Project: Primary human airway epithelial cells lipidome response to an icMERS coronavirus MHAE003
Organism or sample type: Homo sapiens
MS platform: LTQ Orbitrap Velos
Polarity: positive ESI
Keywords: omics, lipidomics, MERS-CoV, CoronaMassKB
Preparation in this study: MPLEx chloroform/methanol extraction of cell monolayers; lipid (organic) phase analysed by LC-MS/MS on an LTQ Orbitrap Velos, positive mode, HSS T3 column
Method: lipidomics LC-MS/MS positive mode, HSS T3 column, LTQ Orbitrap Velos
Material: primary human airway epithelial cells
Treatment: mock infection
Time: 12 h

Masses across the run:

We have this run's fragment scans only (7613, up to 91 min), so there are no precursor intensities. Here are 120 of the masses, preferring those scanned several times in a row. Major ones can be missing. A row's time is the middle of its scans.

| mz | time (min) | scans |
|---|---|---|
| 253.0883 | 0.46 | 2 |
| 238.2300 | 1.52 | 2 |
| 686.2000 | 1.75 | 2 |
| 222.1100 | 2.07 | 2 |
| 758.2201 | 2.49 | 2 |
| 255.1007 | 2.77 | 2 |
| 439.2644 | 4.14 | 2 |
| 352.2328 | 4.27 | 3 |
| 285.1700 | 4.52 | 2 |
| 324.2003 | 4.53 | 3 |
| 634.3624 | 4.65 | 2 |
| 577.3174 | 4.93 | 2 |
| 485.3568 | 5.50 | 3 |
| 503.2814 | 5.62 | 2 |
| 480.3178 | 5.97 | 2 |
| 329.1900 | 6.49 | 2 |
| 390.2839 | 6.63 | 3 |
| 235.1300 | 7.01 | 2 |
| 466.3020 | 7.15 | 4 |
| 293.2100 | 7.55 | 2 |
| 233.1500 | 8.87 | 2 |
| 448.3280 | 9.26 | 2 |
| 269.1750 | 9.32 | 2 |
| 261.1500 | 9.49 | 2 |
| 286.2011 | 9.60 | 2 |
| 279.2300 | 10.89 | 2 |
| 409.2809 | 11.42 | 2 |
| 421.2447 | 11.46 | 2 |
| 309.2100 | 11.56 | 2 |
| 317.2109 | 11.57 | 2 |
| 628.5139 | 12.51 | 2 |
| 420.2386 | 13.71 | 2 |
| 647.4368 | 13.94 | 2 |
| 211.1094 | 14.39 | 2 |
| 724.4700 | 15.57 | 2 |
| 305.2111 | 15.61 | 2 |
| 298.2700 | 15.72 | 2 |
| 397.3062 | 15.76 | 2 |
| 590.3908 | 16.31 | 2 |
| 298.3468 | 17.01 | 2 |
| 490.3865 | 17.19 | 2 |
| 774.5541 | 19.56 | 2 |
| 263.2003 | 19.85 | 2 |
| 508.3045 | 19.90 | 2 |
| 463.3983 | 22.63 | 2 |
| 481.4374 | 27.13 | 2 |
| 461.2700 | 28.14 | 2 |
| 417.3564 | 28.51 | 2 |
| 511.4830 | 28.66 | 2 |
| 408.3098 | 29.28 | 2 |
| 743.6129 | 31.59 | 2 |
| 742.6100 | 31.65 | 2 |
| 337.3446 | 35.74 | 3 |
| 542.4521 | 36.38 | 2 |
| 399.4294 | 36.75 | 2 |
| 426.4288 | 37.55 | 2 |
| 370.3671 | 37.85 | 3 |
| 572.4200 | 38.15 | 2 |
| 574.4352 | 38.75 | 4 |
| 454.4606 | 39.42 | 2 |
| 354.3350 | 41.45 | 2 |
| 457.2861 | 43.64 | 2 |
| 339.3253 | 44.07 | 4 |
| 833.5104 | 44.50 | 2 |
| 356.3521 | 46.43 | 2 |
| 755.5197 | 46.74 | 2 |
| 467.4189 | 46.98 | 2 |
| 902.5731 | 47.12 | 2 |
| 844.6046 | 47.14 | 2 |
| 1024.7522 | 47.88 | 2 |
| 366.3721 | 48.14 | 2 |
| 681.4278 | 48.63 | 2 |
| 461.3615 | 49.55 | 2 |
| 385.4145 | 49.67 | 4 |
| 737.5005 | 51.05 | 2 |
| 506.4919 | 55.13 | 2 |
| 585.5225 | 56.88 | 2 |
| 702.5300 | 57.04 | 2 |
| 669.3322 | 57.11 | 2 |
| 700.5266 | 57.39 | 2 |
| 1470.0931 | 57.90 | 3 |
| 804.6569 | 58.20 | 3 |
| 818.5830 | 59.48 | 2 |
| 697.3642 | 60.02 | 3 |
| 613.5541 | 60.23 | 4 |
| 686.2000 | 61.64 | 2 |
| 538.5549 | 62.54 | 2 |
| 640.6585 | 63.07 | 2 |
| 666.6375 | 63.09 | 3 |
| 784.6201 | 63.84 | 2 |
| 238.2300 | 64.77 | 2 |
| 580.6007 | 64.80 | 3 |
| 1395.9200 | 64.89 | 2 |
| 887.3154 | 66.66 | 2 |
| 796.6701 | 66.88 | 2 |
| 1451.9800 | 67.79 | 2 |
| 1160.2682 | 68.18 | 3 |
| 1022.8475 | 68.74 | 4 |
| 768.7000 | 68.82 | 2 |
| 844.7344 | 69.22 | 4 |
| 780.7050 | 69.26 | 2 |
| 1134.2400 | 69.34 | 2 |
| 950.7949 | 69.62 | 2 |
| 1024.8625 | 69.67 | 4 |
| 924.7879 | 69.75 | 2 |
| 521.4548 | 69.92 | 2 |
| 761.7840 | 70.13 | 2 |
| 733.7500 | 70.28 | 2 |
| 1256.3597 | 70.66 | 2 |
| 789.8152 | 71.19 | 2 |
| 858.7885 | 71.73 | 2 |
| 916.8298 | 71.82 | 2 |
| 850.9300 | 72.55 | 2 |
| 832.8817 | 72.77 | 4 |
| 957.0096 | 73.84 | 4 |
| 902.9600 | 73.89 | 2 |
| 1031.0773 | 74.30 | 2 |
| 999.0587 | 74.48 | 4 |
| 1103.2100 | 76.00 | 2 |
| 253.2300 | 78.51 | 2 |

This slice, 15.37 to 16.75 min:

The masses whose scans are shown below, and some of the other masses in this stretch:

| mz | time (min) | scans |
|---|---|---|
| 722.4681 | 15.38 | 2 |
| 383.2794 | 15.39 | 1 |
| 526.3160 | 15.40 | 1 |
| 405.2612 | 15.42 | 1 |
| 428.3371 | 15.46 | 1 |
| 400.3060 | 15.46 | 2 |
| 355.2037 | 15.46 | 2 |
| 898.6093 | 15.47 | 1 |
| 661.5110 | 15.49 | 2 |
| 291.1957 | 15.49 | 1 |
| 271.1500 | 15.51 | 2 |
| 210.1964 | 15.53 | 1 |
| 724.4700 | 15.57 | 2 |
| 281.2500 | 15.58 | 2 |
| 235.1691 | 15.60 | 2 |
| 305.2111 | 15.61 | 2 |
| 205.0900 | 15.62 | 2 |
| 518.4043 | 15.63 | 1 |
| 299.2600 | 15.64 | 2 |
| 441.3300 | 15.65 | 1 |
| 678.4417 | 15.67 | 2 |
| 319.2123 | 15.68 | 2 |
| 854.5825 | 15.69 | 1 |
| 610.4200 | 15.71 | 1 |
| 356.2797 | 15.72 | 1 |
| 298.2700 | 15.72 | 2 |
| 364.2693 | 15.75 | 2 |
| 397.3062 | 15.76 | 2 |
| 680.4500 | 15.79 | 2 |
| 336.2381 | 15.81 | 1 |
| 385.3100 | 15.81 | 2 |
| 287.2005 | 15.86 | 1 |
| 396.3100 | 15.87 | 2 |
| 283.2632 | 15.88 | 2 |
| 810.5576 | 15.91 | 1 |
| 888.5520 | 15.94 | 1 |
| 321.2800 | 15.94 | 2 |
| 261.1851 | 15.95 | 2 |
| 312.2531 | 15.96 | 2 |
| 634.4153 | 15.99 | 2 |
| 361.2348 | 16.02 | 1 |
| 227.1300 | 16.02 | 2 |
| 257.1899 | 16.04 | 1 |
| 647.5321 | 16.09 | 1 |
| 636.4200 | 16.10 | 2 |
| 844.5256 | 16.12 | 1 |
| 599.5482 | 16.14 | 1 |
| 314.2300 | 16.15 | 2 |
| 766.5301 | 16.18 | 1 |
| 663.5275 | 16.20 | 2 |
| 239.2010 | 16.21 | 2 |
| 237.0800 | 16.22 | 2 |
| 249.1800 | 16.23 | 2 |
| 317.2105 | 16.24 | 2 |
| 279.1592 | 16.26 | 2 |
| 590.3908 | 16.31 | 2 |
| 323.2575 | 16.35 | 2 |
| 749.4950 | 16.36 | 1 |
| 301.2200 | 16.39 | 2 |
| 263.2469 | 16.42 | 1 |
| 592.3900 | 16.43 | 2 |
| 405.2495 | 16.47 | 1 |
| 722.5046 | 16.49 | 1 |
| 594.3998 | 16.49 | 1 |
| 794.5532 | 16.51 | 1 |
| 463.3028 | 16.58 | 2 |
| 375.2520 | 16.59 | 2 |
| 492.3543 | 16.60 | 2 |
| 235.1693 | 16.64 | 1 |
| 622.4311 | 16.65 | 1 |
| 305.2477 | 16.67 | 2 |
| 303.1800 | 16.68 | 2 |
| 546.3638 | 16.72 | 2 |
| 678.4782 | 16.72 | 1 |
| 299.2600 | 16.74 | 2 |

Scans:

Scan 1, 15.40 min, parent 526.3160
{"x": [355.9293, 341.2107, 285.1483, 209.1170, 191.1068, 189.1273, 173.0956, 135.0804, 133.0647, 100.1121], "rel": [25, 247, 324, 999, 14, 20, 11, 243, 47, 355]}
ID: The ion is C31H44NO6+.
Annotated peaks: 133.0647 C9H9O+ | 135.0804 C9H11O+ | 209.1170 C12H17O3+ | 285.1483 C18H21O3+ | 341.2107 C22H29O3+

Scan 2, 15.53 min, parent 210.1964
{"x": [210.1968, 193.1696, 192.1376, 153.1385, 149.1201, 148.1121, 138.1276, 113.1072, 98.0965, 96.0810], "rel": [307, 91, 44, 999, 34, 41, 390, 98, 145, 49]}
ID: C12H24N3+; most likely C12H23N3 as [M+H]+. No structure assigned.
Annotated peaks: 96.0810 C6H10N+ | 98.0965 C6H12N+ | 113.1072 C6H13N2+ (C6H11N lost) | 138.1276 C9H16N+ (C3H8N2 lost) | 153.1385 C9H17N2+ (C3H7N lost) | 193.1696 C12H21N2+ (NH3 lost) | 210.1968 C12H24N3+ precursor

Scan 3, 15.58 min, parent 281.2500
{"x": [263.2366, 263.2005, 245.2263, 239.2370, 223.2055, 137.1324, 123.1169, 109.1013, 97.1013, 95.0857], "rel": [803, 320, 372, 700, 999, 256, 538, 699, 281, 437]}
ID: Formula: undetermined. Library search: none.

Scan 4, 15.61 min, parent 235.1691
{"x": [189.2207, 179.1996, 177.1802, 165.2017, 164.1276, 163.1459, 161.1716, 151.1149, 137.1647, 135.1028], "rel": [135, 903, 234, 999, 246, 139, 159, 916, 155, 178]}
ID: Tentative composition C15H23O2+. A better scan would help confirm this. Much of the strong signal is not assigned to this ion.

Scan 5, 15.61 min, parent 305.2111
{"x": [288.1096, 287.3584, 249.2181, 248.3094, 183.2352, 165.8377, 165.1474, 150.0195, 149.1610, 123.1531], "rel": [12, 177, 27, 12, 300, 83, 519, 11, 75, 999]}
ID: The ion is C19H29O3+. A better scan would help confirm this. Much of the strong signal is not assigned to this ion.

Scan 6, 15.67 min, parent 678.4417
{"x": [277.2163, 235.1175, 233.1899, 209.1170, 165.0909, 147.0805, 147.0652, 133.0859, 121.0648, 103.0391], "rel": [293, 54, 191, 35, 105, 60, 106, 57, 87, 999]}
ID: C34H64NO12+; most likely C34H60O12 as [M+NH4]+. No structure assigned.
Annotated peaks: 103.0391 C4H7O3+ | 121.0648 C8H9O+ | 133.0859 C6H13O3+ | 147.0652 C6H11O4+ | 147.0805 C10H11O+ | 165.0909 C10H13O2+ | 233.1899 C16H25O+ | 235.1175 C10H19O6+ | 277.2163 C18H29O2+
Possible structures for C34H60O12 [M+NH4]+ (probability): CC(C)(C)CC(C)(C)c1ccc(OCCOCCOCCOCCOCCOCCOCCOCCOCCOCC(=O)O)cc1 (in silico), p=0.14 | CCCCCCCCc1ccc(OCCOCCOCCOCCOCCOCCOCCOCCOCCOCC(=O)O)cc1, p=0.14 | something else, p=0.72

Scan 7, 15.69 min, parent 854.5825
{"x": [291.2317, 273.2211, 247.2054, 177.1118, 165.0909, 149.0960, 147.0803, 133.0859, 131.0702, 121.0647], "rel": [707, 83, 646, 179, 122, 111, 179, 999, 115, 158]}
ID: Tentatively CCCCCCCCCc1ccc(OCCOCCOCCOCCOCCOCCOCCOCCOCCOCCOCCOCCOCCOCCO)cc1 or a related isomer (C43H80O15, [M+NH4]+). Class: Phenol ethers.
Annotated peaks: 121.0647 C8H9O+ | 131.0702 C6H11O3+ | 133.0859 C6H13O3+ | 147.0803 C10H11O+ | 149.0960 C10H13O+ | 165.0909 C10H13O2+ | 177.1118 C8H17O4+ | 247.2054 C17H27O+ | 273.2211 C19H29O+ | 291.2317 C19H31O2+
Possible structures for C43H80O15 [M+NH4]+ (probability): CCCCCCCCCc1ccc(OCCOCCOCCOCCOCCOCCOCCOCCOCCOCCOCCOCCOCCOCCO)cc1, p=0.23 | CCC(C)CCC(CC)c1ccc(OCCOCCOCCOCCOCCOCCOCCOCCOCCOCCOCCOCCOCCOCCO)cc1, p=0.04 | CCCCCCC(C)(C)c1ccc(OCCOCCOCCOCCOCCOCCOCCOCCOCCOCCOCCOCCOCCOCCO)cc1, p=0.03 | something else, p=0.70

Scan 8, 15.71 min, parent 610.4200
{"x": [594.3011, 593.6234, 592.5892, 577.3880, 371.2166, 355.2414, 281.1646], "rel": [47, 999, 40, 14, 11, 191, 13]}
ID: Reads as siloxane background ion. A better scan would help confirm this.

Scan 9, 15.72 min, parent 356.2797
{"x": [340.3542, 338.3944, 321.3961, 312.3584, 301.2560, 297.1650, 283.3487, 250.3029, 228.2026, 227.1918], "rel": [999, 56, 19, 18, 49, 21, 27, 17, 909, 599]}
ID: Tentative composition C20H38NO4+. A better scan would help confirm this. Much of the strong signal is not assigned to this ion.

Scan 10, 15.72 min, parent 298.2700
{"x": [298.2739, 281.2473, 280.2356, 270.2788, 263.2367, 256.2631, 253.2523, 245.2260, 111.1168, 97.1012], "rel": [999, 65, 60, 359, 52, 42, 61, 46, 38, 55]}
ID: Fragments with one fitting formula: 97.1012 C7H13+. Formula: undetermined. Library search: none.

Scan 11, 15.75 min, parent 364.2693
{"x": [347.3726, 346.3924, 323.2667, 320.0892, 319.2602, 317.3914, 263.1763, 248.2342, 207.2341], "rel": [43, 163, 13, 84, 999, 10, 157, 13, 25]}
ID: Formula: undetermined. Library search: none.

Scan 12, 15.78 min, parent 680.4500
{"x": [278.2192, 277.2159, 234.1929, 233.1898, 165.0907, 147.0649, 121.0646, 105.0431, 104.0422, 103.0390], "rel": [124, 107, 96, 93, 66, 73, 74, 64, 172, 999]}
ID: Tentative composition C34H64NO12+. The selected precursor is its M+2 isotope peak.

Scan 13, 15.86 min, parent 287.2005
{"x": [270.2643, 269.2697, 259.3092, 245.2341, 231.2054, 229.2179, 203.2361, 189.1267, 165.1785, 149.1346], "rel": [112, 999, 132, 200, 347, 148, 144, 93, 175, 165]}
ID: Tentative composition C19H27O2+. A better scan would help confirm this. Much of the strong signal is not assigned to this ion.

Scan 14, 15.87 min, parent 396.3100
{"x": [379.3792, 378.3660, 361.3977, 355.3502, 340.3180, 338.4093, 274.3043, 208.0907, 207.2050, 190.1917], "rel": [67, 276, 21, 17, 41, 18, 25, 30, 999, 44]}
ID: Tentative composition C23H42NO4+. Much of the strong signal is not assigned to this ion.

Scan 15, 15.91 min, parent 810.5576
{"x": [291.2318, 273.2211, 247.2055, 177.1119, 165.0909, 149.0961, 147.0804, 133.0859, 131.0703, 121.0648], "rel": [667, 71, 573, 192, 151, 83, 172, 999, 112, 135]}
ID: Tentatively CCCCCCCCCc1ccc(OCCOCCOCCOCCOCCOCCOCCOCCOCCOCCOCCOCCOCCO)cc1 or a related isomer (C41H76O14, [M+NH4]+). Class: Phenol ethers.
Annotated peaks: 121.0648 C8H9O+ | 131.0703 C6H11O3+ | 133.0859 C6H13O3+ | 147.0804 C10H11O+ | 149.0961 C10H13O+ | 165.0909 C10H13O2+ | 177.1119 C8H17O4+ | 247.2055 C17H27O+ | 273.2211 C19H29O+ | 291.2318 C19H31O2+
Possible structures for C41H76O14 [M+NH4]+ (probability): CCCCCCCCCc1ccc(OCCOCCOCCOCCOCCOCCOCCOCCOCCOCCOCCOCCOCCO)cc1, p=0.38 | CCC(C)CCC(CC)c1ccc(OCCOCCOCCOCCOCCOCCOCCOCCOCCOCCOCCOCCOCCO)cc1, p=0.06 | CCCCCCC(C)(C)c1ccc(OCCOCCOCCOCCOCCOCCOCCOCCOCCOCCOCCOCCOCCO)cc1, p=0.05 | CCCCCC(C)(CC)c1ccc(OCCOCCOCCOCCOCCOCCOCCOCCOCCOCCOCCOCCOCCO)cc1, p=0.04 | something else, p=0.47

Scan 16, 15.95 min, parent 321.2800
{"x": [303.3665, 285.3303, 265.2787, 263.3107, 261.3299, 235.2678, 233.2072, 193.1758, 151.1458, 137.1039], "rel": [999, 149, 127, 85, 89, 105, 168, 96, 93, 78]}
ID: The ion is C21H37O2+. A better scan would help confirm this. Much of the strong signal is not assigned to this ion.

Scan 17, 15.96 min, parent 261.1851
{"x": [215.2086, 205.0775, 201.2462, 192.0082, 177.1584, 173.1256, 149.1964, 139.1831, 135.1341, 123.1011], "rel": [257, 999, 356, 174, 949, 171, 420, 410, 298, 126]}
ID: The ion is C17H25O2+. A better scan would help confirm this. Much of the strong signal is not assigned to this ion.

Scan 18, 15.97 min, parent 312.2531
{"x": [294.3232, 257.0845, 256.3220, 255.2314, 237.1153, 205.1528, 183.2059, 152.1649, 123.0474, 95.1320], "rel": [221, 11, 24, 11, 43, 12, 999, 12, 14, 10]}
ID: Tentative composition C18H34NO3+. A better scan would help confirm this. Much of the strong signal is not assigned to this ion.

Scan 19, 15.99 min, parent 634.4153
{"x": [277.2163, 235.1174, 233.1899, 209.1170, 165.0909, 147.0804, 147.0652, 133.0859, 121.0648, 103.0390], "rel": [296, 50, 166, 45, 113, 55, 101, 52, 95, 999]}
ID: C32H60NO11+; most likely C32H56O11 as [M+NH4]+. No structure assigned.
Annotated peaks: 103.0390 C4H7O3+ | 121.0648 C8H9O+ | 133.0859 C6H13O3+ | 147.0652 C6H11O4+ | 147.0804 C10H11O+ | 165.0909 C10H13O2+ | 209.1170 C12H17O3+ | 233.1899 C16H25O+ | 235.1174 C10H19O6+ | 277.2163 C18H29O2+
Possible structures for C32H56O11 [M+NH4]+ (probability): CC(C)(C)CC(C)(C)c1ccc(OCCOCCOCCOCCOCCOCCOCCOCCOCC(=O)O)cc1 (in silico), p=0.16 | CCCCCCCCc1ccc(OCCOCCOCCOCCOCCOCCOCCOCCOCC(=O)O)cc1, p=0.07 | CCCCCCCCc1ccccc1OCCOCCOCCOCCOCCOCCOCCOCCOCC(=O)O, p=0.04 | something else, p=0.73

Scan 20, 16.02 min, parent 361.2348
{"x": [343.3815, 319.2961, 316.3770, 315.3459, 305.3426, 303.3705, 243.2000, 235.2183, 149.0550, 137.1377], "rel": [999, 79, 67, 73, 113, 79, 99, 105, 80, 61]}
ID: Tentative composition C20H34NaO4+. This ion alone may not settle the call.

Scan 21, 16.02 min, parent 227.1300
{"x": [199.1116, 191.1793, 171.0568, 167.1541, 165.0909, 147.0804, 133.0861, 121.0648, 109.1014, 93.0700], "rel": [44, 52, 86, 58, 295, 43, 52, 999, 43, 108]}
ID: Fragments with one fitting formula: 167.1541 C10H19N2+, 93.0700 C7H9+. Formula: undetermined. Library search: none.

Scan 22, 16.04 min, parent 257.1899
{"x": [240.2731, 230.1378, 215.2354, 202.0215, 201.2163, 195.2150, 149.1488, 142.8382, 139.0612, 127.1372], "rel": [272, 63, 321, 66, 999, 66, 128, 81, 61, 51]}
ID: Tentative composition C18H25O+. A better scan would help confirm this. Much of the strong signal is not assigned to this ion.

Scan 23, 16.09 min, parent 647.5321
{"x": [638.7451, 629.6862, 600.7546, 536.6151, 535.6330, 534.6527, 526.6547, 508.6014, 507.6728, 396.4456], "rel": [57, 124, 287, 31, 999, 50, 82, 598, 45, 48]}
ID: Reads as inorganic or metal-containing ion. A better scan would help confirm this.

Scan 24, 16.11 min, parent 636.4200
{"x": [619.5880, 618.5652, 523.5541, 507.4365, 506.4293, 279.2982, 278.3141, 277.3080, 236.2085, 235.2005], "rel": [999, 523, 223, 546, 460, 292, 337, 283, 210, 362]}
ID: Tentative composition C32H60NO11+. The selected precursor is its M+2 isotope peak.

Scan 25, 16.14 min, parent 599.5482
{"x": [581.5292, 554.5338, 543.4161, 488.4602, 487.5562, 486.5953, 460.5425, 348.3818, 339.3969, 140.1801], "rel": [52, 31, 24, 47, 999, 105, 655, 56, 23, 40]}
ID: Tentative composition C35H67N8+. A better scan would help confirm this. Much of the strong signal is not assigned to this ion.

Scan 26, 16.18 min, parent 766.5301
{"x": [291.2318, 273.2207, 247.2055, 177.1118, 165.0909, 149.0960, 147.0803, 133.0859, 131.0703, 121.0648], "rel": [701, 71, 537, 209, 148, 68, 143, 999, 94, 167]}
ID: Tentatively CCCCCCCCCc1ccc(OCCOCCOCCOCCOCCOCCOCCOCCOCCOCCOCCOCCO)cc1 or a related isomer (C39H72O13, [M+NH4]+).
Annotated peaks: 121.0648 C8H9O+ | 131.0703 C6H11O3+ | 133.0859 C6H13O3+ | 147.0803 C10H11O+ | 149.0960 C10H13O+ | 165.0909 C10H13O2+ | 177.1118 C8H17O4+ | 247.2055 C17H27O+ | 273.2207 C19H29O+ | 291.2318 C19H31O2+
Possible structures for C39H72O13 [M+NH4]+ (probability): CCCCCCCCCc1ccc(OCCOCCOCCOCCOCCOCCOCCOCCOCCOCCOCCOCCO)cc1, p=0.36 | CCC(C)CCC(CC)c1ccc(OCCOCCOCCOCCOCCOCCOCCOCCOCCOCCOCCOCCO)cc1, p=0.04 | CCCCCCC(C)(C)c1ccc(OCCOCCOCCOCCOCCOCCOCCOCCOCCOCCOCCOCCO)cc1, p=0.03 | something else, p=0.57

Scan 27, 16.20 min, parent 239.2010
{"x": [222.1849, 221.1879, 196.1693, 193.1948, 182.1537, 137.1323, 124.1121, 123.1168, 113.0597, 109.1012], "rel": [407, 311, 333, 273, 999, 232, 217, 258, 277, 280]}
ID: C15H27O2+; most likely C15H26O2 as [M+H]+. No structure assigned.

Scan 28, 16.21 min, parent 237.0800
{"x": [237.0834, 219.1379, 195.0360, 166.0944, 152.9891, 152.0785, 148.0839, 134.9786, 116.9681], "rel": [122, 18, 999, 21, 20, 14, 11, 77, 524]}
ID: Reads as inorganic or metal-containing ion.

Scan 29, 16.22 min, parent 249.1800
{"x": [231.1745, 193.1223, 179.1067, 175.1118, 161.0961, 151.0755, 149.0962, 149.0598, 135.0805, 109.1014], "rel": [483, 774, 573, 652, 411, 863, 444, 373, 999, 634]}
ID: Formula: undetermined. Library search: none.

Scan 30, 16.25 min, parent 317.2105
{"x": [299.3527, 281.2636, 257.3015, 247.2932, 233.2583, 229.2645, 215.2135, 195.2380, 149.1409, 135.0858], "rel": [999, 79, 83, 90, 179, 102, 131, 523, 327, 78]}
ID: The ion is C20H29O3+. A better scan would help confirm this. Much of the strong signal is not assigned to this ion.

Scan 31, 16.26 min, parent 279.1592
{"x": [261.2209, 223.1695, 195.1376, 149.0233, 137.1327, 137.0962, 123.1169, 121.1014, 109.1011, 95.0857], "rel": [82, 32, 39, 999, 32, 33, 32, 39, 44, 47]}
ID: C16H23O4+; most likely C16H22O4 as [M+H]+. No structure assigned. Class: Benzene and substituted derivatives.
Annotated peaks: 95.0857 C7H11+ | 109.1011 C8H13+ | 149.0233 C8H5O3+

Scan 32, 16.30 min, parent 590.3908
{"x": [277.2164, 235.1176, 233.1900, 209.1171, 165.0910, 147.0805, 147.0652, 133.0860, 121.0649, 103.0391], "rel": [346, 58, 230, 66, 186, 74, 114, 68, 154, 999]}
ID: C30H56NO10+; most likely C30H52O10 as [M+NH4]+. No structure assigned.
Annotated peaks: 103.0391 C4H7O3+ | 121.0649 C8H9O+ | 133.0860 C6H13O3+ | 147.0652 C6H11O4+ | 147.0805 C10H11O+ | 165.0910 C10H13O2+ | 209.1171 C12H17O3+ | 233.1900 C16H25O+ | 235.1176 C10H19O6+ | 277.2164 C18H29O2+
Possible structures for C30H52O10 [M+NH4]+ (probability): CC(C)(C)CC(C)(C)c1ccc(OCCOCCOCCOCCOCCOCCOCCOCC(=O)O)cc1 (in silico), p=0.20 | CCCCCCCCc1ccc(OCCOCCOCCOCCOCCOCCOCCOCC(=O)O)cc1, p=0.08 | something else, p=0.72

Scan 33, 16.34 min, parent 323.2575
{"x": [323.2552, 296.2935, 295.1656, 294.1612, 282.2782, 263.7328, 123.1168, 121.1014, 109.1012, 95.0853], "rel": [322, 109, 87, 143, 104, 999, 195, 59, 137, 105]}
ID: Tentative composition C20H35O3+. Much of the strong signal is not assigned to this ion.

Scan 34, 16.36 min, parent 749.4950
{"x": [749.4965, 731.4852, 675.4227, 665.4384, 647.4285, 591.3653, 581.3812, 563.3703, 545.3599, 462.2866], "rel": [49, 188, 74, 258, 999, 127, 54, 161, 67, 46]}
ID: Precursor loses H2O to 731.4852. Formula candidates: C46H69O8+, score 0.74; C41H69N2O10+, score 0.19. Top candidate: [M+H]+ of C46H68O8. Under C46H69O8+: peaks explained: 731.4852 C46H67O7+, 675.4227 C42H59O7+, 665.4384 C41H61O7+, 647.4285 C41H59O6+, 591.3653 C37H51O6+, 581.3812 C36H53O6+, 563.3703 C36H51O5+, 545.3599 C36H49O4+. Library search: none.

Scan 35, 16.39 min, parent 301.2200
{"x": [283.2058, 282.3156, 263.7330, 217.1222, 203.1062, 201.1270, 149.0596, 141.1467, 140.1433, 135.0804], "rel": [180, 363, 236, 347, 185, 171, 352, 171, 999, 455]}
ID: Formula: undetermined. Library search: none.

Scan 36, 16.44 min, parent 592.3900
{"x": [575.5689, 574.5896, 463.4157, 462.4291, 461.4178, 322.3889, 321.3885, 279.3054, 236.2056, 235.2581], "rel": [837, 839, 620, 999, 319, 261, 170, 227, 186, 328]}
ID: Formula: undetermined. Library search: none.

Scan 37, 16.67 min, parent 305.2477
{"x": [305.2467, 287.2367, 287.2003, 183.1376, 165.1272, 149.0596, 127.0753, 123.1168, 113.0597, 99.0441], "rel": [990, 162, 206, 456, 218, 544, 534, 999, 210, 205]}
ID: Tentative composition C20H33O2+.
Annotated peaks: 99.0441 C5H7O2+ | 113.0597 C6H9O2+ | 123.1168 C9H15+ | 127.0753 C7H11O2+ | 149.0596 C9H9O2+ | 165.1272 C11H17O+ | 183.1376 C11H19O2+ | 287.2367 C20H31O+ (H2O lost) | 305.2467 C20H33O2+ precursor

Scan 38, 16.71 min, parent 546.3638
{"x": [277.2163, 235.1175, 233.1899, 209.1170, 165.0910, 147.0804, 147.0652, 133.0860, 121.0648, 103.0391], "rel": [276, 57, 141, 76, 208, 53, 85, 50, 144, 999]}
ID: C28H52NO9+; most likely C28H48O9 as [M+NH4]+. No structure assigned. Class: Benzene and substituted derivatives.
Annotated peaks: 103.0391 C4H7O3+ | 121.0648 C8H9O+ | 133.0860 C6H13O3+ | 147.0652 C6H11O4+ | 147.0804 C10H11O+ | 165.0910 C10H13O2+ | 209.1170 C12H17O3+ | 233.1899 C16H25O+ | 235.1175 C10H19O6+ | 277.2163 C18H29O2+
Possible structures for C28H48O9 [M+NH4]+ (probability): CC(C)(C)CC(C)(C)c1ccc(OCCOCCOCCOCCOCCOCCOCC(=O)O)cc1 (in silico), p=0.21 | something else, p=0.79

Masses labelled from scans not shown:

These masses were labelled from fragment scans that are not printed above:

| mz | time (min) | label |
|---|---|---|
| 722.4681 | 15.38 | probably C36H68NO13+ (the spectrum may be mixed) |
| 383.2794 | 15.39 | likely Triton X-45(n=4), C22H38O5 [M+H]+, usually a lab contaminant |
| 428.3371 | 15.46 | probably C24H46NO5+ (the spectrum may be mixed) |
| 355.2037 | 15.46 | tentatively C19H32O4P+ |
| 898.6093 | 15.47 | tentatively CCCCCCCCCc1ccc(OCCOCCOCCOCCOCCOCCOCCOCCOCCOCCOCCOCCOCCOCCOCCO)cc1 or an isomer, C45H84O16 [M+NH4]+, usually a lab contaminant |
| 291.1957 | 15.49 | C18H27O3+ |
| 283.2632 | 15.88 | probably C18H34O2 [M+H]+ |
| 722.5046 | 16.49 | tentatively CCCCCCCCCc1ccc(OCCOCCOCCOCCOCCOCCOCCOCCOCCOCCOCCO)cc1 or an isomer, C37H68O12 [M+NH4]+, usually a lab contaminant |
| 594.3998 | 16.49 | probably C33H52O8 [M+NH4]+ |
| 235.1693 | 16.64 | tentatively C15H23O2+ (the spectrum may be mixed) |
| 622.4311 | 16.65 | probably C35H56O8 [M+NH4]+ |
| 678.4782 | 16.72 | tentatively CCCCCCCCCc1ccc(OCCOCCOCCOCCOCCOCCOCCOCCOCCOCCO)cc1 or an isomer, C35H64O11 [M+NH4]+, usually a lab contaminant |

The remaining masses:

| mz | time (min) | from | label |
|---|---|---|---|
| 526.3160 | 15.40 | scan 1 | C31H44NO6+ |
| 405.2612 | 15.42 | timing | probably [M+Na]+ of the molecule that gives 383.2794 (likely Triton X-45(n=4)), usually a lab contaminant |
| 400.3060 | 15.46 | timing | probably [M+NH4]+ of the molecule that gives 383.2794 (likely Triton X-45(n=4)), usually a lab contaminant |
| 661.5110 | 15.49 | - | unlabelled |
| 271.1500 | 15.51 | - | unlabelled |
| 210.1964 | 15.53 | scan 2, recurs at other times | probably C12H23N3 [M+H]+ (perhaps background, or a peak's tail) |
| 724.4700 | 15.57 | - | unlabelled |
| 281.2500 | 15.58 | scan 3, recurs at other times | unlabelled (perhaps background, or a peak's tail) |
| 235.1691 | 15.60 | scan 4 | tentatively C15H23O2+ (the spectrum may be mixed) |
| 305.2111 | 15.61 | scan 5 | probably C19H29O3+ (the spectrum may be mixed) |
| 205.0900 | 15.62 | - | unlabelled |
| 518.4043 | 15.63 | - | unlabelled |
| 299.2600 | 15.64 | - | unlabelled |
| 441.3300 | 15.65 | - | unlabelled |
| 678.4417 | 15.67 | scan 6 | probably C34H60O12 [M+NH4]+ |
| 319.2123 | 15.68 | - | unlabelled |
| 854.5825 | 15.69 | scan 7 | tentatively CCCCCCCCCc1ccc(OCCOCCOCCOCCOCCOCCOCCOCCOCCOCCOCCOCCOCCOCCO)cc1 or an isomer, C43H80O15 [M+NH4]+, usually a lab contaminant |
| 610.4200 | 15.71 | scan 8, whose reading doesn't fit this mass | unlabelled |
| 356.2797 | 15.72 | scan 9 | tentatively C20H38NO4+ (the spectrum may be mixed) |
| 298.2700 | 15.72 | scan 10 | unlabelled |
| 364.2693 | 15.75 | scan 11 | unlabelled |
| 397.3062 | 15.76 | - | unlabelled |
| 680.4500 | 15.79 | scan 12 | perhaps an isotope peak of C34H64NO12+ |
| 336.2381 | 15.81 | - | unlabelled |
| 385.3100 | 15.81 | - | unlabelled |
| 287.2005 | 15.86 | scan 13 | tentatively C19H27O2+ (the spectrum may be mixed) |
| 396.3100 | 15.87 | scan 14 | tentatively C23H42NO4+ (the spectrum may be mixed) |
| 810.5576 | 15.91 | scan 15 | tentatively CCCCCCCCCc1ccc(OCCOCCOCCOCCOCCOCCOCCOCCOCCOCCOCCOCCOCCO)cc1 or an isomer, C41H76O14 [M+NH4]+, usually a lab contaminant |
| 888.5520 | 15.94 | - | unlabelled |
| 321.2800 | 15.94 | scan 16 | probably C21H37O2+ (the spectrum may be mixed) |
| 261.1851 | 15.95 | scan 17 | probably C17H25O2+ (the spectrum may be mixed) |
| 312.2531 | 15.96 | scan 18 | tentatively C18H34NO3+ (the spectrum may be mixed) |
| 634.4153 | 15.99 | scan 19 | probably C32H56O11 [M+NH4]+ |
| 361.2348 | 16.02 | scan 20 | tentatively C20H34NaO4+ |
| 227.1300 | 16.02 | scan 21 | unlabelled |
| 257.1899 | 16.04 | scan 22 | tentatively C18H25O+ (the spectrum may be mixed) |
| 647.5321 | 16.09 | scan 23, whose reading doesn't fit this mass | unlabelled |
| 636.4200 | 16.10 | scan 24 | perhaps an isotope peak of C32H60NO11+ |
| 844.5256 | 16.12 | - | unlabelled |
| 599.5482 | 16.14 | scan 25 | tentatively C35H67N8+ (the spectrum may be mixed) |
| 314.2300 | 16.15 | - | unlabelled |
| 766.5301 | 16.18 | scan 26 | tentatively CCCCCCCCCc1ccc(OCCOCCOCCOCCOCCOCCOCCOCCOCCOCCOCCOCCO)cc1 or an isomer, C39H72O13 [M+NH4]+, usually a lab contaminant |
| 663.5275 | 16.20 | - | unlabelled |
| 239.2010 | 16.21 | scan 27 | probably C15H26O2 [M+H]+ |
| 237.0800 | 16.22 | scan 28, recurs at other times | probably an inorganic or metal-containing ion (perhaps background, or a peak's tail) |
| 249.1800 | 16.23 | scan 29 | unlabelled |
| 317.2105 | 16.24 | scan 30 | probably C20H29O3+ (the spectrum may be mixed) |
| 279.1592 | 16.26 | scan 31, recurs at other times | probably C16H22O4 [M+H]+ (perhaps background, or a peak's tail) |
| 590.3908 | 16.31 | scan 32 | probably C30H52O10 [M+NH4]+ |
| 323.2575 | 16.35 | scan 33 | tentatively C20H35O3+ (the spectrum may be mixed) |
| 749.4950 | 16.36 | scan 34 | unlabelled |
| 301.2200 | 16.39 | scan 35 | unlabelled |
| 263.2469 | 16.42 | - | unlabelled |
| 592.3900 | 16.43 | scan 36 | unlabelled |
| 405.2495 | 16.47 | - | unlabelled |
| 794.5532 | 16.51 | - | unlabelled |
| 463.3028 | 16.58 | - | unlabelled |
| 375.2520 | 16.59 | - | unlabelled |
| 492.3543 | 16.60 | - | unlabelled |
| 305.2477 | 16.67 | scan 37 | tentatively C20H33O2+ |
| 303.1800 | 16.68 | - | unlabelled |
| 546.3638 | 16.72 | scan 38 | probably C28H48O9 [M+NH4]+ |
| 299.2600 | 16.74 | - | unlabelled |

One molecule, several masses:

- At 15.39 min, 3 masses probably come from one molecule, likely Triton X-45(n=4) (C22H38O5), usually a lab contaminant: 383.2794 [M+H]+, 405.2612 [M+Na]+ and 400.3060 [M+NH4]+.